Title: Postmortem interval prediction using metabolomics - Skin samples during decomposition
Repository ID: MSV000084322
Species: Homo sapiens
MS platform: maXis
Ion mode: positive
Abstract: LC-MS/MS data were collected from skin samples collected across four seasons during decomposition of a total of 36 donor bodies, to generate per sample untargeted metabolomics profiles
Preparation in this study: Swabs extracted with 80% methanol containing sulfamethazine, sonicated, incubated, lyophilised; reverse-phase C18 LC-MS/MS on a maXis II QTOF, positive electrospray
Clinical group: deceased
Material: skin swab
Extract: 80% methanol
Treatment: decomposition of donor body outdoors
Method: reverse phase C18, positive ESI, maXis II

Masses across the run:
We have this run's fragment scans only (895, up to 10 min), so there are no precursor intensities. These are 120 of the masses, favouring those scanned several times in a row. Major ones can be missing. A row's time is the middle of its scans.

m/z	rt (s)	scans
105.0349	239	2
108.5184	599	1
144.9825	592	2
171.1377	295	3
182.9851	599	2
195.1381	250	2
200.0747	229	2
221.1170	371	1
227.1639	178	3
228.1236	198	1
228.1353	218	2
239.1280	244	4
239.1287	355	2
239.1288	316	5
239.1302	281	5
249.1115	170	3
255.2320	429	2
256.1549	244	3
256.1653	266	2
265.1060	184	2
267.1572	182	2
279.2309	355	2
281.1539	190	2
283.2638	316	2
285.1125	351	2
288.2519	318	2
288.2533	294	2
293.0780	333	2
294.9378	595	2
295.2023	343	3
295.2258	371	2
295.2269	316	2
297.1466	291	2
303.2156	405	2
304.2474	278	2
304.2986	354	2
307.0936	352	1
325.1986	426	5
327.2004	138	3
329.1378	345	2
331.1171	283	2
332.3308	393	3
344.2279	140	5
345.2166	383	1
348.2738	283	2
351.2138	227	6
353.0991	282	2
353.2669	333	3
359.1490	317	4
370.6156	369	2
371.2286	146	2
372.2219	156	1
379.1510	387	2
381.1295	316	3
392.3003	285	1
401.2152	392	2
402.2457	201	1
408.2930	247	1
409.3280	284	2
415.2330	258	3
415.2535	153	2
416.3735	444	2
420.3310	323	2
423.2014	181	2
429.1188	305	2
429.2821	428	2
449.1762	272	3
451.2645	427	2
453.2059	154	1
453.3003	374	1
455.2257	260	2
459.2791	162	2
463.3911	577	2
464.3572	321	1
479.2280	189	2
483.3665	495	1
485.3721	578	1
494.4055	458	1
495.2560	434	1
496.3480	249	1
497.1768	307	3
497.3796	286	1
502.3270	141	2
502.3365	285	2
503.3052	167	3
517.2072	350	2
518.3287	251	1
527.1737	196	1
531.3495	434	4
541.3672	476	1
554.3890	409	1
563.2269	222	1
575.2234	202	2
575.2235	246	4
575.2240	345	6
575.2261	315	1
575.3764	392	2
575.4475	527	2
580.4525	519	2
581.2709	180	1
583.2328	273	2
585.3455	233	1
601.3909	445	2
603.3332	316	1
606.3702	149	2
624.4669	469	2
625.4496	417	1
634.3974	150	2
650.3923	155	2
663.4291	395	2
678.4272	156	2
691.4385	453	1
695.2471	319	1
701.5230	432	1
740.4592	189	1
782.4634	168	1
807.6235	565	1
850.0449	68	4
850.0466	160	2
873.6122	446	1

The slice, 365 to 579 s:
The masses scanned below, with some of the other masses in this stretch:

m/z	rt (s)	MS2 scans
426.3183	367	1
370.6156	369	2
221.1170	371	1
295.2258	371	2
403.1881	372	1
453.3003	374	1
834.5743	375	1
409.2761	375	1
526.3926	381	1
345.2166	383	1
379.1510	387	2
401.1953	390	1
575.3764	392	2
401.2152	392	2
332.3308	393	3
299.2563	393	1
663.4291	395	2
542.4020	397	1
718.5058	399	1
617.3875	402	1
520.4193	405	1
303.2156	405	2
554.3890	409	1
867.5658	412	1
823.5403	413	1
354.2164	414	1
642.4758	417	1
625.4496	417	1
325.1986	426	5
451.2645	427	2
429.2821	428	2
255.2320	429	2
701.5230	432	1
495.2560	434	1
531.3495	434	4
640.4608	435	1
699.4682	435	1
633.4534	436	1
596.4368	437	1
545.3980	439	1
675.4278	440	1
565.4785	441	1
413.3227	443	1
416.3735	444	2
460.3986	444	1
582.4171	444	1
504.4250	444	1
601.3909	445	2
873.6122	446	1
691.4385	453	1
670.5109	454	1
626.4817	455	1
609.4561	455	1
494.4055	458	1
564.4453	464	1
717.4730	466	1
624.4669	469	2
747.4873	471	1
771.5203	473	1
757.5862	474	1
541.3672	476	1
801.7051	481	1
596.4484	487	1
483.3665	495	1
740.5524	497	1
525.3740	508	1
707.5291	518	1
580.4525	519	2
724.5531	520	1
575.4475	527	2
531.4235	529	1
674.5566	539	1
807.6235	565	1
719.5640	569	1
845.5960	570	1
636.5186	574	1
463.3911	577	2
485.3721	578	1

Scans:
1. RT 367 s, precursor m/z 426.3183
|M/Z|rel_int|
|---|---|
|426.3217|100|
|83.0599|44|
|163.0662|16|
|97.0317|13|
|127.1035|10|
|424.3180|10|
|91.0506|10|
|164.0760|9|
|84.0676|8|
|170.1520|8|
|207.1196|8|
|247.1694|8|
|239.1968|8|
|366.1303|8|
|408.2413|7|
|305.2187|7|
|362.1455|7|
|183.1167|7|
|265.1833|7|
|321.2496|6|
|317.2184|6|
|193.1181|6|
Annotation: Composition C22H45NNaO5+; not identified further. This ion alone may not settle the call.

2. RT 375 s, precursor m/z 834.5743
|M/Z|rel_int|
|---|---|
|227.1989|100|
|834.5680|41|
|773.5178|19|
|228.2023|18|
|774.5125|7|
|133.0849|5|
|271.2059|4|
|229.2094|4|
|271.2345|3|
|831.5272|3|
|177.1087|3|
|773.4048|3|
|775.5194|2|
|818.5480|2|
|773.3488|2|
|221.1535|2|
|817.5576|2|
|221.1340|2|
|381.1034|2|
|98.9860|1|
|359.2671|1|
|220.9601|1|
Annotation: Likely CCCCCCCCCCCC(=O)OCCOCCOCCOCCOCCOCCOCCOCCOCCOCCOCCOCCOCCOCCO or a close isomer (C40H80O16, [M+NH4]+). Likely class: Fatty Acyls.
Peak assignments:
- 773.5178 C38H77O15+ loss of C2H7NO
- 227.1989 C14H27O2+
- 133.0849 C6H13O3+

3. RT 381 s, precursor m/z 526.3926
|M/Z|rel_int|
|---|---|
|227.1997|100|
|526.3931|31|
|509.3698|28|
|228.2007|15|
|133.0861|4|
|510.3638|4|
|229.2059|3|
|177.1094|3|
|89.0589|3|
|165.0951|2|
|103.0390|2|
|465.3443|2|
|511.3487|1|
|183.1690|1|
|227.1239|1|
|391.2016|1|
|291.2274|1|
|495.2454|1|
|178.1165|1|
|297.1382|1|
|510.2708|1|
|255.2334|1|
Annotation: Likely CCCCCCCCCCCC(=O)OCCOCCOCCOCCOCCOCCOCCO or a close isomer (C26H52O9, [M+NH4]+). Likely class: Fatty Acyls.
Peak assignments:
- 526.3931 C26H56NO9+ precursor
- 510.3638 C25H52NO9+ loss of CH4
- 509.3698 C26H53O9+ loss of NH3
- 227.1997 C14H27O2+
- 133.0861 C6H13O3+

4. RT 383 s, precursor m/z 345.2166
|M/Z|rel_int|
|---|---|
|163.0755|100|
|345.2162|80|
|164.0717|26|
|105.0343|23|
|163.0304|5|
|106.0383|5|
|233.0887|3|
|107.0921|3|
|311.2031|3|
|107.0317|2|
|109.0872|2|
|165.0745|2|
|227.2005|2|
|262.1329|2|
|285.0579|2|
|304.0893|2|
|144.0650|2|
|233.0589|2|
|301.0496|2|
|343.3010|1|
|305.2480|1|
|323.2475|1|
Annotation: Ranked ion formulas (unconfirmed): C20H29N2O3+, score 0.40.

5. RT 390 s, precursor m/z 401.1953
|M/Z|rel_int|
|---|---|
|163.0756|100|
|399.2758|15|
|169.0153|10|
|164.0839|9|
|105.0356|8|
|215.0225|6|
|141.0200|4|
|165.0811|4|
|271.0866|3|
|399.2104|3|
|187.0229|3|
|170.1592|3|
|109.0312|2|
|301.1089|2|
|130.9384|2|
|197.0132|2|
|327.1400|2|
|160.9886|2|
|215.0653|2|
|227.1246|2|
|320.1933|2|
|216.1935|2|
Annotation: C23H29O6+; most likely C23H28O6 as [M+H]+. No structure assigned. A better scan would help confirm this.
Ranked candidates for C23H28O6 [M+H]+:
- 2-[2-(2-benzoyloxypropoxy)propoxy]propyl benzoate, CC(COC(=O)c1ccccc1)OCC(C)OCC(C)OC(=O)c1ccccc1 0.11
- none of these 0.89
Peak assignments:
- 163.0756 C10H11O2+

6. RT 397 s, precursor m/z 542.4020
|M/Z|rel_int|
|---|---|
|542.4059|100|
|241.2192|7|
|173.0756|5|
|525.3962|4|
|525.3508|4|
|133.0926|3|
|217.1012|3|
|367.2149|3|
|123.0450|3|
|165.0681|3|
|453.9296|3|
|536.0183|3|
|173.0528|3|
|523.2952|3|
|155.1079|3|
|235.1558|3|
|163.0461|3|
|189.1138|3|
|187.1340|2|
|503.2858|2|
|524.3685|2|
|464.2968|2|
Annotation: Ion formula probably C30H56NO7+. This ion alone may not settle the call.

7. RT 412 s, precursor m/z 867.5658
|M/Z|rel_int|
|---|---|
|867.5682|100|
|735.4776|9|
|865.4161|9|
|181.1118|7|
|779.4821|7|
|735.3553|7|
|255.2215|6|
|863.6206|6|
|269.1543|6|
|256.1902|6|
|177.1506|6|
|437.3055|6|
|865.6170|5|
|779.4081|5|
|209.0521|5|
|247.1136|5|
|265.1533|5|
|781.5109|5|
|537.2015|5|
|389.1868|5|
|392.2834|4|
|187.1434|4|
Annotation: Ion formula probably C42H84NaO16+. This ion alone may not settle the call.

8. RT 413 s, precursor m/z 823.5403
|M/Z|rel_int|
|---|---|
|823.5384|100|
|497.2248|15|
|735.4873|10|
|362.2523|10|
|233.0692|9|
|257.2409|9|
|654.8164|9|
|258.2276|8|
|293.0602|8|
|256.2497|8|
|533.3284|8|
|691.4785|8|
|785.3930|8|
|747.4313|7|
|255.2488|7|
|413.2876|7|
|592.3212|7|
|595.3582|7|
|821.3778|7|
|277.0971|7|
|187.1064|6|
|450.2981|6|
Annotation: Ion formula probably C40H80NaO15+. This ion alone may not settle the call.

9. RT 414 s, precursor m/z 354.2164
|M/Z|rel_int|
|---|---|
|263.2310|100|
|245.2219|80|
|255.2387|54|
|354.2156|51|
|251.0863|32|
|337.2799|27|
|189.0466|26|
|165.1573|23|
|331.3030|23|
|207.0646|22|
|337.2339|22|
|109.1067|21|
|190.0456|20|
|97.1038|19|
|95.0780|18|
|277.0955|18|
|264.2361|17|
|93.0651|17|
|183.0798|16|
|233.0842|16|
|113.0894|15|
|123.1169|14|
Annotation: Unassigned.

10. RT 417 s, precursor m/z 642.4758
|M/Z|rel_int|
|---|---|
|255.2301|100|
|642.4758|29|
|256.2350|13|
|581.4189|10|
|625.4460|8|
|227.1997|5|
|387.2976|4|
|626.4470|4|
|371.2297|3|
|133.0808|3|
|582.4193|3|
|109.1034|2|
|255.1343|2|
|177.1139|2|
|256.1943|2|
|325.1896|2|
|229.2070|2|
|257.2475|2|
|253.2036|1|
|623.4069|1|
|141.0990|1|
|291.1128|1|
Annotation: Likely CCCCCCCCCCCCCC(=O)OCCOCCOCCOCCOCCOCCOCCOCCOCCO or a close isomer (C32H64O11, [M+NH4]+). Likely class: Fatty Acyls.
Peak assignments:
- 642.4758 C32H68NO11+ precursor
- 625.4460 C32H65O11+ loss of NH3
- 255.2301 C16H31O2+
- 227.1997 C14H27O2+

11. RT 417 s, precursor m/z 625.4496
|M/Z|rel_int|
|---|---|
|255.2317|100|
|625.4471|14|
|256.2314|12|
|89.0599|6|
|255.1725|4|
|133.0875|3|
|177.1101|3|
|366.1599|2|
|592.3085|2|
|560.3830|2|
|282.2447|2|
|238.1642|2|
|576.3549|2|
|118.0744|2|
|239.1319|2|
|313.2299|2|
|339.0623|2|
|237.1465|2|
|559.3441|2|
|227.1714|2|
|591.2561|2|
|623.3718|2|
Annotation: Comes out with scan 10, and together they fit one molecule, C32H64O11, as [M+NH4]+ there and [M+H]+ here. So this ion is probably C32H65O11+.
Peak assignments:
- 625.4471 C32H65O11+ precursor
- 255.2317 C16H31O2+
- 89.0599 C4H9O2+

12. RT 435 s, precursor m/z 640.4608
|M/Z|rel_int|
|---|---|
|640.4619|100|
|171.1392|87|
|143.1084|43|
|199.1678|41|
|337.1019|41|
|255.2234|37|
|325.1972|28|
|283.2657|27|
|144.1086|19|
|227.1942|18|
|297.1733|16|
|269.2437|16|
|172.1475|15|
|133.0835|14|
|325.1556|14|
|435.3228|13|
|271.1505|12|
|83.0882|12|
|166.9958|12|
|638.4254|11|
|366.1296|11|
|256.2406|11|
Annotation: C32H66NO11+; most likely C32H62O11 as [M+NH4]+. No structure assigned. Likely class: Fatty Acyls. A better scan would help confirm this.
Ranked candidates for C32H62O11 [M+NH4]+:
- CCCCCCCC(=O)OCCOCCOCCOCCOCCOCCOCCOCCOC(=O)CCCCCCC 0.39
- CCCCCCCC(=O)OCCOCCOCCOCCOCCOCCOCCOCCOC(=O)C(CC)CCCC 0.04
- none of these 0.57
Peak assignments:
- 640.4619 C32H66NO11+ precursor
- 325.1972 C25H25+
- 283.2657 C18H35O2+
- 271.1505 C21H19+
- 199.1678 C12H23O2+
- 171.1392 C10H19O2+
- 143.1084 C8H15O2+

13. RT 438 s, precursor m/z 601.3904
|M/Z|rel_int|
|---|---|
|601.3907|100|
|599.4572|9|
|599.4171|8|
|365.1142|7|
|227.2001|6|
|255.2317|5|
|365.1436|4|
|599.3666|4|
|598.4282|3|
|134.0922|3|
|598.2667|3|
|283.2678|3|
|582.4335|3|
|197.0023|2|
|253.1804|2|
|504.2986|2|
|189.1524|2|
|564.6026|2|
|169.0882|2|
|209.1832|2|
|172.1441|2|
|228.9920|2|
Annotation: Composition C30H58NaO10+; not identified further. This ion alone may not settle the call.

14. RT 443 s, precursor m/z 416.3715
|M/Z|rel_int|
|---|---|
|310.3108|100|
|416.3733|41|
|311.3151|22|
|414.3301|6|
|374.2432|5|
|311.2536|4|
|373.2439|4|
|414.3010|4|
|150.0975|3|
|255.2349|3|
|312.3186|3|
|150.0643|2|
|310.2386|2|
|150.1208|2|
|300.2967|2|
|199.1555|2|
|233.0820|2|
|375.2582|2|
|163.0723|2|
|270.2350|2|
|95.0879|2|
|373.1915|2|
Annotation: Ion formula probably C24H50NO4+.
Peak assignments:
- 416.3733 C24H50NO4+ precursor
- 310.3108 C20H40NO+

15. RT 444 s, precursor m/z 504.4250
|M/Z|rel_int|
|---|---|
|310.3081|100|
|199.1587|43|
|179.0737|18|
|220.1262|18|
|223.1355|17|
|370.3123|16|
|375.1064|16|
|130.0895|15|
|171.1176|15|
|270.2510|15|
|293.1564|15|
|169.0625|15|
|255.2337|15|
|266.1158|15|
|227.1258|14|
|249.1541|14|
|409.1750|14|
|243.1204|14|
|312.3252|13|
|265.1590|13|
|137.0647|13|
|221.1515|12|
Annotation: Ranked ion formulas (unconfirmed): C28H58NO6+, score 0.49.

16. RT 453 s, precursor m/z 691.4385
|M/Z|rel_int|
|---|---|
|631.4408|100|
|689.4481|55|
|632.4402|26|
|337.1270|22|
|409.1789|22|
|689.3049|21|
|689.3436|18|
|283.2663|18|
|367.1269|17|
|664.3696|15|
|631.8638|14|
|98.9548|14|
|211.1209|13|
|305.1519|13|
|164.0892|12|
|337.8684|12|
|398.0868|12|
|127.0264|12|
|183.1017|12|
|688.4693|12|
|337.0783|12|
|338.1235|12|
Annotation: Composition C34H68KO11+; not identified further. This ion alone may not settle the call.

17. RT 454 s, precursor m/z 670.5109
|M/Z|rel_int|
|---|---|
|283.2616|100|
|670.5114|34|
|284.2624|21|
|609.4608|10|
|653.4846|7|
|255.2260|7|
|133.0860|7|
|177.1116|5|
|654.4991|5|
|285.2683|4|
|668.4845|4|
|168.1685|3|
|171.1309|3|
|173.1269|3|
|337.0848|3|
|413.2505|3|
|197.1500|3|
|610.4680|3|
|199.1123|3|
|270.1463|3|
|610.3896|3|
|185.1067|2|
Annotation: Tentatively CCCCCCCCCCCCCCCC(=O)OCCOCCOCCOCCOCCOCCOCCOCCOCCO or a related isomer (C34H68O11, [M+NH4]+). Likely class: Fatty Acyls.
Peak assignments:
- 670.5114 C34H72NO11+ precursor
- 653.4846 C34H69O11+ loss of NH3
- 609.4608 C32H65O10+ loss of C2H7NO
- 283.2616 C18H35O2+
- 177.1116 C8H17O4+
- 133.0860 C6H13O3+

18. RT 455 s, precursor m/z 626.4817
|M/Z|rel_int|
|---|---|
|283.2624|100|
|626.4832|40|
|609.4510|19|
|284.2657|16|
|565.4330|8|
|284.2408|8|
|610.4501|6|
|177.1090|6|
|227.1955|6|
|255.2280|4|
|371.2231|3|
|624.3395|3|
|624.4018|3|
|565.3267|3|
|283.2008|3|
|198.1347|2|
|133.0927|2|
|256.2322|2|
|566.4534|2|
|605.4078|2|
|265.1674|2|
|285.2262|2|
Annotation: Tentatively CCCCCCCCCCCCCCCC(=O)OCCOCCOCCOCCOCCOCCOCCOCCO or a related isomer (C32H64O10, [M+NH4]+).
Peak assignments:
- 626.4832 C32H68NO10+ precursor
- 610.4501 C31H64NO10+ loss of CH4
- 609.4510 C32H65O10+ loss of NH3
- 565.4330 C30H61O9+ loss of C2H7NO
- 283.2624 C18H35O2+

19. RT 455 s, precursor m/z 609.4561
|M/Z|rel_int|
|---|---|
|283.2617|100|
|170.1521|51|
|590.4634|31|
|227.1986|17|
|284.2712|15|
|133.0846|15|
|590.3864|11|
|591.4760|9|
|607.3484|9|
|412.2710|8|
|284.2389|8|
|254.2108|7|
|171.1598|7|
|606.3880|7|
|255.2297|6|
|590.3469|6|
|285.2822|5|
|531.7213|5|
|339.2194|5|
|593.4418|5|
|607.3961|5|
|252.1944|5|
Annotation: Elutes with scan 18, and together they fit one molecule, C32H64O10, as [M+NH4]+ there and [M+H]+ here. The ion is then C32H65O10+.
Peak assignments:
- 285.2822 C18H37O2+
- 283.2617 C18H35O2+
- 255.2297 C16H31O2+
- 227.1986 C14H27O2+
- 133.0846 C6H13O3+

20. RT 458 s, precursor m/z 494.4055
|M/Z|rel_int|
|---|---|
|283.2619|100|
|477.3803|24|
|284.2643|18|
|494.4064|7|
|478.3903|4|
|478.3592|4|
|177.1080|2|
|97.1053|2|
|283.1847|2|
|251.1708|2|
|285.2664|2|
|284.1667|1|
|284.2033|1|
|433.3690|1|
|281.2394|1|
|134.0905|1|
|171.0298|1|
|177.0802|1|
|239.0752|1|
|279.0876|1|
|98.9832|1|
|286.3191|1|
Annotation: Composition C26H56NO7+; not identified further. Some main peaks are unassigned, so the spectrum may be mixed.

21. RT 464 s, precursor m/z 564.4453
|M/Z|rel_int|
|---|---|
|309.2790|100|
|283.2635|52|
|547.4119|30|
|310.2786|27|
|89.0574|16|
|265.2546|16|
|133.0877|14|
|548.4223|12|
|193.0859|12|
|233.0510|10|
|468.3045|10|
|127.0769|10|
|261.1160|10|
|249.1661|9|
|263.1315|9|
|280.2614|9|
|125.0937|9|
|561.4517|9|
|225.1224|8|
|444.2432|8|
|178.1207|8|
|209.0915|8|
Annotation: Ion formula probably C30H62NO8+. This ion alone may not settle the call.
Peak assignments:
- 309.2790 C20H37O2+
- 283.2635 C18H35O2+
- 280.2614 C18H34NO+
- 265.2546 C18H33O+
- 249.1661 C19H21+
- 193.0859 C11H13O3+
- 127.0769 C7H11O2+

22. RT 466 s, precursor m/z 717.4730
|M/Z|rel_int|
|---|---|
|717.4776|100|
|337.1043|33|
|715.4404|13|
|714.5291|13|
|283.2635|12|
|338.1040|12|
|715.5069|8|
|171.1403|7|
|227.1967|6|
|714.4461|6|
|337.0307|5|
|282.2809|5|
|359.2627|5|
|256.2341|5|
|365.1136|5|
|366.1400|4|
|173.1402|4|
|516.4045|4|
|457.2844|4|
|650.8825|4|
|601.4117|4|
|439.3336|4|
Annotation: Ion formula probably C36H70NaO12+. This ion alone may not settle the call.

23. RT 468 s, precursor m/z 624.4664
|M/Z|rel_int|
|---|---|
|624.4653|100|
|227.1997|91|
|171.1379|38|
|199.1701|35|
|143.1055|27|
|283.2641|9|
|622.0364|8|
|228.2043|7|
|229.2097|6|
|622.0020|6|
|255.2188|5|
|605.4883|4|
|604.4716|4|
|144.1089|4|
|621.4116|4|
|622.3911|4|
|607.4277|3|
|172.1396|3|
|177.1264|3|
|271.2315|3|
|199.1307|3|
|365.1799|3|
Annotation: C32H66NO10+; most likely C32H62O10 as [M+NH4]+. No structure assigned. Likely class: Fatty Acyls. A better scan would help confirm this.
Ranked candidates for C32H62O10 [M+NH4]+:
- CCCCCCCCCC(=O)OCCOCCOCCOCCOCCOCCOCCOC(=O)CCCCCCC 0.43
- CCCCCCCCCC(=O)OCCOCCOCCOCCOCCOCCOCCOC(=O)C(CC)CCCC 0.12
- none of these 0.45
Peak assignments:
- 624.4653 C32H66NO10+ precursor
- 283.2641 C18H35O2+
- 227.1997 C14H27O2+
- 199.1701 C12H23O2+
- 171.1379 C10H19O2+
- 143.1055 C8H15O2+

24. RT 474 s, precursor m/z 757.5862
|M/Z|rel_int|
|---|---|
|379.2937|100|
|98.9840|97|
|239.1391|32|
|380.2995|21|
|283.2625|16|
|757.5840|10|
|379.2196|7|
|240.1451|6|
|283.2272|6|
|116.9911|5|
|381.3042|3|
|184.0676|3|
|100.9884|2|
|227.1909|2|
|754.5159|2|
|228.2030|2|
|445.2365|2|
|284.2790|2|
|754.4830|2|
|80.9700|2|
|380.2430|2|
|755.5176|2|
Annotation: Composition C40H87O8P2+; not identified further. Likely class: Organic phosphoric acids and derivatives.
Peak assignments:
- 757.5840 C40H87O8P2+ precursor
- 379.2937 C20H44O4P+
- 283.2625 C18H35O2+
- 283.2272 C17H31O3+
- 239.1391 C10H24O4P+
- 98.9840 H4O4P+

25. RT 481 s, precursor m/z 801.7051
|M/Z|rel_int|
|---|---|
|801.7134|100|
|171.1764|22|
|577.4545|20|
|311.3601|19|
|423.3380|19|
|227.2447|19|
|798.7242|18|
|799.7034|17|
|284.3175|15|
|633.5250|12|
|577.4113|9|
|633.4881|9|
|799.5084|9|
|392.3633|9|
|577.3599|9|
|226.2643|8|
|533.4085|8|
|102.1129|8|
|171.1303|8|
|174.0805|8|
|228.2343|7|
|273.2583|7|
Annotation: Fragments with one fitting formula: 171.1764 C11H23O+.

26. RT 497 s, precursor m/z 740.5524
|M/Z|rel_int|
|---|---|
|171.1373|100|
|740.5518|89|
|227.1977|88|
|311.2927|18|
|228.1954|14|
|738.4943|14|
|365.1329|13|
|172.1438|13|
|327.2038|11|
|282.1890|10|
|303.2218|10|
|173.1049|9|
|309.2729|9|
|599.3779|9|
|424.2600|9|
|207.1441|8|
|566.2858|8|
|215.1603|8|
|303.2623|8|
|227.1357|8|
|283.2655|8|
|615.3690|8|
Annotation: Tentatively CCCCCCCCCCCC(=O)OCCOCCOCCOCCOCCOCCOCCOCCOCCOC(=O)CCCCCCC or a related isomer (C38H74O12, [M+NH4]+). A better scan would help confirm this.
Peak assignments:
- 740.5518 C38H78NO12+ precursor
- 311.2927 C20H39O2+
- 283.2655 C18H35O2+
- 282.1890 C12H28NO6+
- 228.1954 C13H26NO2+
- 171.1373 C10H19O2+

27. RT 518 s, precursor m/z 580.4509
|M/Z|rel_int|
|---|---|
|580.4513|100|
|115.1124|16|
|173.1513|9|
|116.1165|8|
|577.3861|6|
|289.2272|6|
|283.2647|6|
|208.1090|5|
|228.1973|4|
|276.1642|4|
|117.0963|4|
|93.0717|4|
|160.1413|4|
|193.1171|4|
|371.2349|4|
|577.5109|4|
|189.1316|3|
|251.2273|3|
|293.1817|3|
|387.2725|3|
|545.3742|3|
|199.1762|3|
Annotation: Ion formula probably C32H63NNaO6+. This ion alone may not settle the call.

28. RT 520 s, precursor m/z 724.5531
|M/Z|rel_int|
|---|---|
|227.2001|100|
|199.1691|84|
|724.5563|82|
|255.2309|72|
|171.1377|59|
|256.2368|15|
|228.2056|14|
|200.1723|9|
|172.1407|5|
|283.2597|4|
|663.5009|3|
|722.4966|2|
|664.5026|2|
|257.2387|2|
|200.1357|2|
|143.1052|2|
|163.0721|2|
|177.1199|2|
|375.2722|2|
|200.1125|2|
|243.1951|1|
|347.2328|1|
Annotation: C38H78NO11+; most likely C38H74O11 as [M+NH4]+. No structure assigned. Likely class: Glycerolipids.
Ranked candidates for C38H74O11 [M+NH4]+:
- CCCCCCCCCCCC(=O)OCCOCCOCCOCCOCCOCCOCCOCCOC(=O)CCCCCCCCC 0.48
- CCCCCCCCCCCCCC(=O)OCCOCCOCCOCCOCCOCCOCCOCCOC(=O)CCCCCCC (in silico) 0.06
- none of these 0.46
Peak assignments:
- 724.5563 C38H78NO11+ precursor
- 255.2309 C16H31O2+
- 227.2001 C14H27O2+
- 199.1691 C12H23O2+
- 171.1377 C10H19O2+

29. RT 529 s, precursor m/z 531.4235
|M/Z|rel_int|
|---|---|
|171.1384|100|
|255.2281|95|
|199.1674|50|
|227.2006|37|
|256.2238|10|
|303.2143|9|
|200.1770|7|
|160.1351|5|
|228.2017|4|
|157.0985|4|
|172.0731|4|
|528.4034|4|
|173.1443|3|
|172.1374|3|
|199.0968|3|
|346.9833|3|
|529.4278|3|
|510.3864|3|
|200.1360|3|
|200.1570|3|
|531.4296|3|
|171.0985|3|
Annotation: Ion formula probably C30H59O7+.
Peak assignments:
- 303.2143 C16H31O5+
- 227.2006 C14H27O2+
- 199.1674 C12H23O2+
- 171.1384 C10H19O2+

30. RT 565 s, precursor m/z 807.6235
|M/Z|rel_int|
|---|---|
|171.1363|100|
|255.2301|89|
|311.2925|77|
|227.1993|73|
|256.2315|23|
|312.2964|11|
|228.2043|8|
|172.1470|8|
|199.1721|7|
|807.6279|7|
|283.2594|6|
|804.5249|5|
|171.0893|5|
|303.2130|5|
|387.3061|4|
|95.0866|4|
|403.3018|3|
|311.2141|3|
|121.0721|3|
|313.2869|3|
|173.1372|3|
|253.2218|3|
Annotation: Ion formula probably C44H87O12+.
Peak assignments:
- 807.6279 C44H87O12+ precursor
- 311.2925 C20H39O2+
- 303.2130 C23H27+
- 255.2301 C16H31O2+
- 227.1993 C14H27O2+
- 171.1363 C10H19O2+

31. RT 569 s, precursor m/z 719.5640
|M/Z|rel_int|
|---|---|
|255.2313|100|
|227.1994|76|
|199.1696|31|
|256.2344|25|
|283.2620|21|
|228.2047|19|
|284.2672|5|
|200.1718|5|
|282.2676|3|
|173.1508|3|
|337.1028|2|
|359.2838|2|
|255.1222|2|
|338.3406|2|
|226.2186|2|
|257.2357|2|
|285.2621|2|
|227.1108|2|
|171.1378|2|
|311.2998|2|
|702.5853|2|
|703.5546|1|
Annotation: Ion formula probably C40H79O10+. This ion alone may not settle the call.
Peak assignments:
- 283.2620 C18H35O2+
- 255.2313 C16H31O2+
- 227.1994 C14H27O2+
- 199.1696 C12H23O2+

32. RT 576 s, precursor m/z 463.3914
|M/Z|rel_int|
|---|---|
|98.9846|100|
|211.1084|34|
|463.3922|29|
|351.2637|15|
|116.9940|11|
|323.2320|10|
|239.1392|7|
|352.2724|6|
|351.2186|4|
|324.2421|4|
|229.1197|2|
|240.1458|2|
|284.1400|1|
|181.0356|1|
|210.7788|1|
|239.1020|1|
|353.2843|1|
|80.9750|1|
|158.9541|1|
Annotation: C26H56O4P+; most likely C26H55O4P as [M+H]+. No structure assigned. Likely class: Organic phosphoric acids and derivatives.
Ranked candidates for C26H55O4P [M+H]+:
- decyl dioctyl phosphate, CCCCCCCCCCOP(=O)(OCCCCCCCC)OCCCCCCCC 0.46
- decyl bis(6-methylheptyl) phosphate, CCCCCCCCCCOP(=O)(OCCCCCC(C)C)OCCCCCC(C)C 0.08
- bis(2-ethylhexyl) 8-methylnonyl phosphate, CCCCC(CC)COP(=O)(OCCCCCCCC(C)C)OCC(CC)CCCC 0.03
- CCCCCCCCCCOP(=O)(OCC(CC)CCCC)OCC(CC)CCCC (in silico) 0.03
- none of these 0.40
Peak assignments:
- 463.3922 C26H56O4P+ precursor
- 351.2637 C18H40O4P+
- 323.2320 C16H36O4P+
- 239.1392 C10H24O4P+
- 211.1084 C8H20O4P+
- 98.9846 H4O4P+

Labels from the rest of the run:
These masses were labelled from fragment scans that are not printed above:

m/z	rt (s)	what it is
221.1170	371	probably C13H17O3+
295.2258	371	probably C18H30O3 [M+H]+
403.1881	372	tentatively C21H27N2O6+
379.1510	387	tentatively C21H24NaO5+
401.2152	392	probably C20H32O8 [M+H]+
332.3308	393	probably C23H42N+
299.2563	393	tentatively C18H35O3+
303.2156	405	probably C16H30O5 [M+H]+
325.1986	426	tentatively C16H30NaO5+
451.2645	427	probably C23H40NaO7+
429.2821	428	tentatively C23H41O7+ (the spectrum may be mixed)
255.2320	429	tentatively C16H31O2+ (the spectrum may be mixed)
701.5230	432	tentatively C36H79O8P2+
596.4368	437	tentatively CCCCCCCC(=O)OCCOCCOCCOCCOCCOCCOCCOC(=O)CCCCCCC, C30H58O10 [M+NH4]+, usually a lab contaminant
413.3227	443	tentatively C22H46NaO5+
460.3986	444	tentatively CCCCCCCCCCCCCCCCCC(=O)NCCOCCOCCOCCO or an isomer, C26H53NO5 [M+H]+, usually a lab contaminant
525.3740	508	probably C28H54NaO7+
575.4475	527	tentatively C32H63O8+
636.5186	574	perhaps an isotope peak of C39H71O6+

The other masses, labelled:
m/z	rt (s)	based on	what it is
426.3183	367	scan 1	probably C22H45NNaO5+
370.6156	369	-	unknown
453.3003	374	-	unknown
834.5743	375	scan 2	likely CCCCCCCCCCCC(=O)OCCOCCOCCOCCOCCOCCOCCOCCOCCOCCOCCOCCOCCOCCO or an isomer, C40H80O16 [M+NH4]+, usually a lab contaminant
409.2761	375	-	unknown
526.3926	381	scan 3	likely CCCCCCCCCCCC(=O)OCCOCCOCCOCCOCCOCCOCCO or an isomer, C26H52O9 [M+NH4]+, usually a lab contaminant
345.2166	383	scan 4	unknown
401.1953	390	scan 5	probably C23H28O6 [M+H]+
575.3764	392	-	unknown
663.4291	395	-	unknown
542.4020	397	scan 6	tentatively C30H56NO7+
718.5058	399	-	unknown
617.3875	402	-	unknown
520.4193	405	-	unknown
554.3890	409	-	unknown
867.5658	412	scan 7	tentatively C42H84NaO16+
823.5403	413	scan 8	tentatively C40H80NaO15+
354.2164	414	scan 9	unknown
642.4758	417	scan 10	likely CCCCCCCCCCCCCC(=O)OCCOCCOCCOCCOCCOCCOCCOCCOCCO or an isomer, C32H64O11 [M+NH4]+, usually a lab contaminant
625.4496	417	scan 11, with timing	probably [M+H]+ of the molecule that gives 642.4758 (C32H64O11), usually a lab contaminant
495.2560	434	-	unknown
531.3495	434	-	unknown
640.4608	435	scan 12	probably C32H62O11 [M+NH4]+
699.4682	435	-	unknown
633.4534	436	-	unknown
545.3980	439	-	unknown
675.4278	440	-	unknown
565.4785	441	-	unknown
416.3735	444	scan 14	tentatively C24H50NO4+
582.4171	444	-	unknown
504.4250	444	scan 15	unknown
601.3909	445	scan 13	probably C30H58NaO10+
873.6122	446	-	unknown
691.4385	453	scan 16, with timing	probably [M+K]+ of the molecule that gives 670.5109 (C34H68O11), usually a lab contaminant
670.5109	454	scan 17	tentatively CCCCCCCCCCCCCCCC(=O)OCCOCCOCCOCCOCCOCCOCCOCCOCCO or an isomer, C34H68O11 [M+NH4]+, usually a lab contaminant
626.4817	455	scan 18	tentatively CCCCCCCCCCCCCCCC(=O)OCCOCCOCCOCCOCCOCCOCCOCCO or an isomer, C32H64O10 [M+NH4]+, usually a lab contaminant
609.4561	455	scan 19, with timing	probably [M+H]+ of the molecule that gives 626.4817 (C32H64O10), usually a lab contaminant
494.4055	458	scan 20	probably C26H56NO7+ (the spectrum may be mixed)
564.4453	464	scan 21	tentatively C30H62NO8+
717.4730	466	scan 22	tentatively C36H70NaO12+
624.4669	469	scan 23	probably C32H62O10 [M+NH4]+
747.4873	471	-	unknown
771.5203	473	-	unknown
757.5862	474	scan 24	C40H87O8P2+
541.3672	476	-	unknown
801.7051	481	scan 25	unknown
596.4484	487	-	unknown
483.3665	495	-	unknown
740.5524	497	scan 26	tentatively CCCCCCCCCCCC(=O)OCCOCCOCCOCCOCCOCCOCCOCCOCCOC(=O)CCCCCCC or an isomer, C38H74O12 [M+NH4]+, usually a lab contaminant
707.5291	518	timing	probably [M+H]+ of the molecule that gives 724.5531 (C38H74O11)
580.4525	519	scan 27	tentatively C32H63NNaO6+
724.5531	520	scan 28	probably C38H74O11 [M+NH4]+
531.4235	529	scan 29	tentatively C30H59O7+
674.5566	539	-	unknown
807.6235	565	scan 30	tentatively C44H87O12+
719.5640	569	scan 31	tentatively C40H79O10+
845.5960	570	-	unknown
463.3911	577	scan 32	probably C26H55O4P [M+H]+
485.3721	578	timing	probably [M+Na]+ of the molecule that gives 463.3911 (C26H55O4P)

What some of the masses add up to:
- At 417 s, 2 masses probably come from one molecule, likely CCCCCCCCCCCCCC(=O)OCCOCCOCCOCCOCCOCCOCCOCCOCCO or an isomer (C32H64O11), usually a lab contaminant: 642.4758 [M+NH4]+ and 625.4496 [M+H]+.
- At 454 s, 2 masses probably come from one molecule, tentatively CCCCCCCCCCCCCCCC(=O)OCCOCCOCCOCCOCCOCCOCCOCCOCCO or an isomer (C34H68O11), usually a lab contaminant: 670.5109 [M+NH4]+ and 691.4385 [M+K]+.
- At 455 s, 2 masses probably come from one molecule, tentatively CCCCCCCCCCCCCCCC(=O)OCCOCCOCCOCCOCCOCCOCCOCCO or an isomer (C32H64O10), usually a lab contaminant: 626.4817 [M+NH4]+ and 609.4561 [M+H]+.
- At 520 s, 2 masses probably come from one molecule, C38H74O11: 724.5531 [M+NH4]+ and 707.5291 [M+H]+.
- At 577 s, 2 masses probably come from one molecule, C26H55O4P: 463.3911 [M+H]+ and 485.3721 [M+Na]+.